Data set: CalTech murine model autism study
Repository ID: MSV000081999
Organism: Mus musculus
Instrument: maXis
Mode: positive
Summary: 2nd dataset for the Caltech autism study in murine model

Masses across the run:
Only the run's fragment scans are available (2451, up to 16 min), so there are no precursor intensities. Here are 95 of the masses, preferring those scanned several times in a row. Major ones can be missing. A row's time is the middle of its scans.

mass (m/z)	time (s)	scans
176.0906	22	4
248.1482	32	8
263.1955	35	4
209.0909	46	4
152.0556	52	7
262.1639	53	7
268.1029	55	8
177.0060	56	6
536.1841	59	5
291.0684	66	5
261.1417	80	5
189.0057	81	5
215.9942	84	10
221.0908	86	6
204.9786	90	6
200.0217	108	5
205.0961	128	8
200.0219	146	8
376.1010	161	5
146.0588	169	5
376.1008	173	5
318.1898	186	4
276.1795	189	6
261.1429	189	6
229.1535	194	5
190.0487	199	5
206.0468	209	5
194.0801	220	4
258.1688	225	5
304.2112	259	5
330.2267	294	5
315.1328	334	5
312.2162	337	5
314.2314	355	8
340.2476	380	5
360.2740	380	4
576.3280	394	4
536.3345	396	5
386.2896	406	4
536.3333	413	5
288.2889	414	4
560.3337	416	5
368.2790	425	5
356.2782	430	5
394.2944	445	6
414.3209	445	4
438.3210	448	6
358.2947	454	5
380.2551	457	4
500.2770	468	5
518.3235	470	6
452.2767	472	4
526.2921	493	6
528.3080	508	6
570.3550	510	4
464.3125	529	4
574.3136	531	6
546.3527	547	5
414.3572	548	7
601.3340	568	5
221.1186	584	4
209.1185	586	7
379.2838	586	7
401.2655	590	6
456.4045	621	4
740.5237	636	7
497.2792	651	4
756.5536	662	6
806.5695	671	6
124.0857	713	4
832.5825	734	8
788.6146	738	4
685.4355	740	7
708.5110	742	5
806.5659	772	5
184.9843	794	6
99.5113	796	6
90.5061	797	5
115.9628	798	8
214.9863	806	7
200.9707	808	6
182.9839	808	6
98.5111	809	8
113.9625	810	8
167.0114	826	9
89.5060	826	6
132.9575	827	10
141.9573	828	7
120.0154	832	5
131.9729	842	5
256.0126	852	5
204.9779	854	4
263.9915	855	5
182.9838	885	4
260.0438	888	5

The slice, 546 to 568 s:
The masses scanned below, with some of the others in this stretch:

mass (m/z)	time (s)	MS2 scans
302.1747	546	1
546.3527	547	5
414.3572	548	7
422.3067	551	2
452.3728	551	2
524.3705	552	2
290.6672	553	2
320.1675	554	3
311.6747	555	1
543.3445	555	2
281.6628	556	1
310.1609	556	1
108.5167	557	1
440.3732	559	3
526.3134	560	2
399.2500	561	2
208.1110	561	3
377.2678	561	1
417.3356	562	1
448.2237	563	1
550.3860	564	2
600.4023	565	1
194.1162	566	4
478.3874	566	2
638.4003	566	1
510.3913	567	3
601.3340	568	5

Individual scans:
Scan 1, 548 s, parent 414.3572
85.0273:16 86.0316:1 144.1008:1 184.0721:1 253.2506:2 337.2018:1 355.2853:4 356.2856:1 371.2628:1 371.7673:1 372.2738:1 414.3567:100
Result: Lipid: CAR 17:0 (C24H47NO4, [M+H]+).
Annotated peaks: 414.3567: precursor | 253.2506: C17H33O+ | 144.1008: C7H14NO2+ | 85.0273: C4H5O2+

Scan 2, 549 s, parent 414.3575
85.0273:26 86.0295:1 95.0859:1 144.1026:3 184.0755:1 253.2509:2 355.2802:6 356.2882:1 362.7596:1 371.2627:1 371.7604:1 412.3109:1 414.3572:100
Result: Level 3: CAR 17:0 | C24H47NO4 | [M+H]+.
Annotated peaks: 414.3572: precursor | 355.2802: C21H39O4+ | 253.2509: C17H33O+ | 85.0273: C4H5O2+

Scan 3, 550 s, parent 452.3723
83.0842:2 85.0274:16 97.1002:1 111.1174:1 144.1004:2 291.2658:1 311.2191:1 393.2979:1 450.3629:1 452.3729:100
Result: acylcarnitine; CAR 20:2; C27H49NO4; [M+H]+. Double-bond position and branching are not determined.
Annotated peaks: 452.3729: precursor | 291.2658: C20H35O+ | 144.1004: C7H14NO2+ | 111.1174: C8H15+ | 97.1002: C7H13+ | 85.0274: C4H5O2+ | 83.0842: C6H11+

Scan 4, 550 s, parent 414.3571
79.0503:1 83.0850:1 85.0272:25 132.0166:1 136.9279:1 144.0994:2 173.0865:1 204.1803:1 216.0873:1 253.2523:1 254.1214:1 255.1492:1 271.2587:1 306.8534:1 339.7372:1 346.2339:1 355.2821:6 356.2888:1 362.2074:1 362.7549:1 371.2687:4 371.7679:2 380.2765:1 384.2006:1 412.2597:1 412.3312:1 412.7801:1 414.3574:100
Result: CAR 17:0, C24H47NO4, [M+H]+; acylcarnitine by its class-specific fragments. Branching and the place of the chain on the backbone are not determined.
Annotated peaks: 414.3574: precursor | 355.2821: C21H39O4+ | 144.0994: C7H14NO2+ | 85.0272: C4H5O2+

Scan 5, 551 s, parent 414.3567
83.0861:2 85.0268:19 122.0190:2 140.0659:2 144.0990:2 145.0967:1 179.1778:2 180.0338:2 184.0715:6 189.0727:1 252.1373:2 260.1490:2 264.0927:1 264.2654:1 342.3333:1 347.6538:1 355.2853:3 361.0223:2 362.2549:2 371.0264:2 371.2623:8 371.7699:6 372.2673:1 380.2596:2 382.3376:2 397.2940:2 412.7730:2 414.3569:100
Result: Best ion formula, uncertain: C24H48NO4+.

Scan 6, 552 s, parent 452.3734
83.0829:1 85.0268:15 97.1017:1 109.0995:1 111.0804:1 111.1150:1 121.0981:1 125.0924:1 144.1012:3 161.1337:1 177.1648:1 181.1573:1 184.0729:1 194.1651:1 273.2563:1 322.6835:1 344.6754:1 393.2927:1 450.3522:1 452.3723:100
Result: CAR 20:2, C27H49NO4, [M+H]+; acylcarnitine by its class-specific fragments.
Annotated peaks: 452.3723: precursor | 273.2563: C20H33+ | 144.1012: C7H14NO2+ | 111.1150: C8H15+ | 97.1017: C7H13+ | 85.0268: C4H5O2+

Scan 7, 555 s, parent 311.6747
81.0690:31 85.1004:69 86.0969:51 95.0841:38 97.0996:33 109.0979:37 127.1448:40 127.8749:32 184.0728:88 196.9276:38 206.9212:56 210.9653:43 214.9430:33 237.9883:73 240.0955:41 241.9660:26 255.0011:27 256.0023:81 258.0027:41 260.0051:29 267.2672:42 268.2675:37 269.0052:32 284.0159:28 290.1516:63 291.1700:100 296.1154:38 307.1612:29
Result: Fragments with one fitting formula: 97.0996 C7H13+, 86.0969 C5H12N+, 85.1004 C6H13+.

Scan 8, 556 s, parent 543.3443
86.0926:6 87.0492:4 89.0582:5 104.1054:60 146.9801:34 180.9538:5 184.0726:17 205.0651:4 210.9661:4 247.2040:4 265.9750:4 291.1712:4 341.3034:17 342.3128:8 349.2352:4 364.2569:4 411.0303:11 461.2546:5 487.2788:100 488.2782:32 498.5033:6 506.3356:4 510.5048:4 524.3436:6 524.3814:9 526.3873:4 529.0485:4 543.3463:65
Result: Precursor loses C4H8 to 487.2788. Fragments with one fitting formula: 104.1054 C5H14NO+, 89.0582 C4H9O2+. Commonly read as 104.1054 (choline), though other structures fit. Formula candidates: C28H51N2O6S+, score 0.14.

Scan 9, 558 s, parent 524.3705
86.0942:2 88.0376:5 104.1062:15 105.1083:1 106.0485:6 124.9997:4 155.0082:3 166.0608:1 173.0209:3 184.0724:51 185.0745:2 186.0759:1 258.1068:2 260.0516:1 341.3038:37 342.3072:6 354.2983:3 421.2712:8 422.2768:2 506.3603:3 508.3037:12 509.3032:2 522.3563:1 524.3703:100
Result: Fragments are those of a lysophosphatidylcholine. Mass fits LPC 18:0, C26H54NO7P, as [M+H]+.
Annotated peaks: 524.3703: precursor | 506.3603: C26H53NO6P+ | 354.2983: C21H40NO3+ | 341.3038: C21H41O3+ | 184.0724: C5H15NO4P+ | 155.0082: C3H8O5P+ | 124.9997: C2H6O4P+ | 106.0485: C3H8NO3+ | 104.1062: C5H14NO+ | 88.0376: C3H6NO2+

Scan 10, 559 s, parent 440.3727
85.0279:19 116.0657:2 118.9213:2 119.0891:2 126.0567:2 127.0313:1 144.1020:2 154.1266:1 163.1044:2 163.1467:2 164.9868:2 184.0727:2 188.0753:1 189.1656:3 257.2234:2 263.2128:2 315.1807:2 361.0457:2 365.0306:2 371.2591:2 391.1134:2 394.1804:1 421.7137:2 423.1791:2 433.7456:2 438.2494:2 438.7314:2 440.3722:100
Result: A weak lead: CAR 19:1, C26H50NO4, [M]+.
Annotated peaks: 440.3722: precursor | 163.1467: C12H19+ | 144.1020: C7H14NO2+ | 85.0279: C4H5O2+

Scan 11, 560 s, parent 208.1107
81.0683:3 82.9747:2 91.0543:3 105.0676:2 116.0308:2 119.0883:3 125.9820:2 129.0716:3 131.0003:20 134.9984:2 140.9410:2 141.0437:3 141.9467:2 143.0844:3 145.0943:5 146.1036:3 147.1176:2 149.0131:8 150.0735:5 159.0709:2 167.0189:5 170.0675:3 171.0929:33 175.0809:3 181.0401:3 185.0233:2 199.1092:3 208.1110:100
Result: Fragments with one fitting formula: 91.0543 C7H7+.

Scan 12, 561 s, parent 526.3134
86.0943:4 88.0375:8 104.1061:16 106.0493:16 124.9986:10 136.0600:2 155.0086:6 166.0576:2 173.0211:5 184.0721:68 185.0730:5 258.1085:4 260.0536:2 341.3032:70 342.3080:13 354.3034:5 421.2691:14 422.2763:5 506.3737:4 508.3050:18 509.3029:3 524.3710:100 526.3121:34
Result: Composition C24H49NO9P+; not identified further. Likely class: Glycerophospholipids.
Annotated peaks: 526.3121: precursor | 421.2691: C21H42O6P+ | 341.3032: C21H41O3+ | 184.0721: C5H15NO4P+ | 155.0086: C3H8O5P+ | 124.9986: C2H6O4P+ | 106.0493: C3H8NO3+ | 104.1061: C5H14NO+ | 88.0375: C3H6NO2+

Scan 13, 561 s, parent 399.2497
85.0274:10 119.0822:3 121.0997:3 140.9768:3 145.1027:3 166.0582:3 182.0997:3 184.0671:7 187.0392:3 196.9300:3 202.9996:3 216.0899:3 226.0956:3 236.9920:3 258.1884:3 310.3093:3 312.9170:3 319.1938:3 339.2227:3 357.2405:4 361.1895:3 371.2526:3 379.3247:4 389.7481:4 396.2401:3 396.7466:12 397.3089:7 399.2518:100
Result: Best ion formula, uncertain: C23H36NaO4+. This ion alone may not settle the call.

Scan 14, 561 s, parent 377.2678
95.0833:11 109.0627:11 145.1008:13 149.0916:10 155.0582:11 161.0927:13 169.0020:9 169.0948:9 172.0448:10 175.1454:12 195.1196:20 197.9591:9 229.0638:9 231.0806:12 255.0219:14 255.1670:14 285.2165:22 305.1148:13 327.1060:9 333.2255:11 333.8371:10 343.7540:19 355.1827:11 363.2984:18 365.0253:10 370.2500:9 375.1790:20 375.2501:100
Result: Best ion formula, uncertain: C23H37O4+.

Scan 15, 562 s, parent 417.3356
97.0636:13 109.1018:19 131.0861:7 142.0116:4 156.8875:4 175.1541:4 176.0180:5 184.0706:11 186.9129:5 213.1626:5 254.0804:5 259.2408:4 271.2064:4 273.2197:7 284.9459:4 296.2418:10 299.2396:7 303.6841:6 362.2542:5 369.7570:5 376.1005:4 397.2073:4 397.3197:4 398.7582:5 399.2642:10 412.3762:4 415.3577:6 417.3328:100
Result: Fragments with one fitting formula: 142.0116 C5H4NO4+, 109.1018 C8H13+.

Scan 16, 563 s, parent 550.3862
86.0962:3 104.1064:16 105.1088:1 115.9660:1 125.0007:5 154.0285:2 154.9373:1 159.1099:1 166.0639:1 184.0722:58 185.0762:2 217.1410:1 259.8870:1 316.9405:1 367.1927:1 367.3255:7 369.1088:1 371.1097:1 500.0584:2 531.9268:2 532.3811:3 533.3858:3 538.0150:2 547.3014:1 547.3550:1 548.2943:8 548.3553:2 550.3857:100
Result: LPC 20:1, C28H56NO7P, [M+H]+; lysophosphatidylcholine by its class-specific fragments.
Annotated peaks: 550.3857: precursor | 184.0722: C5H15NO4P+ | 104.1064: C5H14NO+ | 86.0962: C5H12N+

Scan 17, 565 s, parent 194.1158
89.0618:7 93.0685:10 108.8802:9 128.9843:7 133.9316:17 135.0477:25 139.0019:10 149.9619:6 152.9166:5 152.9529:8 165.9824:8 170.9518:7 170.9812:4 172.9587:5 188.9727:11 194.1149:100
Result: Best ion formula, uncertain: C11H16NO2+. This scan alone may not settle the call.

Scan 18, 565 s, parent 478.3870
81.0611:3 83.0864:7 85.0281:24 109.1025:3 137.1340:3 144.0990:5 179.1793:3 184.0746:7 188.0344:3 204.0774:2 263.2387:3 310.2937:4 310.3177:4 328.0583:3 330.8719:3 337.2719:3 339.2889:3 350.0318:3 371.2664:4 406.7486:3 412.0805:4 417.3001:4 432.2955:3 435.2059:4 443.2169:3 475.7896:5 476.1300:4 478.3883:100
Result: Best ion formula, uncertain: C29H52NO4+.

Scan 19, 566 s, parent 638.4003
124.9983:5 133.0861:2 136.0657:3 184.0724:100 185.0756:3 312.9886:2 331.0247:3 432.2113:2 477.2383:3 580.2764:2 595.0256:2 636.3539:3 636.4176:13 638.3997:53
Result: A weak lead: PC 23:1;O2, C31H60NO10P, [M+H]+.
Annotated peaks: 638.3997: precursor | 184.0724: C5H15NO4P+ | 124.9983: C2H6O4P+

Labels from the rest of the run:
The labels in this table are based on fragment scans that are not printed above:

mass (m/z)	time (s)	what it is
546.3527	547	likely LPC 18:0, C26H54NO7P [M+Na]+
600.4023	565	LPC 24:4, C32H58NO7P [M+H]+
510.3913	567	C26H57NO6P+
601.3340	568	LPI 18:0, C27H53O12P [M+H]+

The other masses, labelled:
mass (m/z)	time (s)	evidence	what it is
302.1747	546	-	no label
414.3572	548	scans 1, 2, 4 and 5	CAR 17:0, C24H47NO4 [M+H]+
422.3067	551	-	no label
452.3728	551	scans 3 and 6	CAR 20:2, C27H49NO4 [M+H]+
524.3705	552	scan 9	LPC 18:0, C26H54NO7P [M+H]+
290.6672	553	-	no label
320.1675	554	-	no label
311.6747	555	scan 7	no label
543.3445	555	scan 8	no label
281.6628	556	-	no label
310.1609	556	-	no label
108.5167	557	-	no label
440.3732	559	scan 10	tentatively CAR 19:1, C26H50NO4 [M]+
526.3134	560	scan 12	C24H49NO9P+
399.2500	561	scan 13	tentatively C23H36NaO4+
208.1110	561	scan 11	no label
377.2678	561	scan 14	tentatively C23H37O4+
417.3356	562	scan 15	no label
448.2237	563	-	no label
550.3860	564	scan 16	LPC 20:1, C28H56NO7P [M+H]+
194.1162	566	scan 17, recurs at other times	tentatively C11H16NO2+ (perhaps background, or a peak's tail)
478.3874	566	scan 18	tentatively C29H52NO4+
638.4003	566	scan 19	tentatively PC 23:1;O2, C31H60NO10P [M+H]+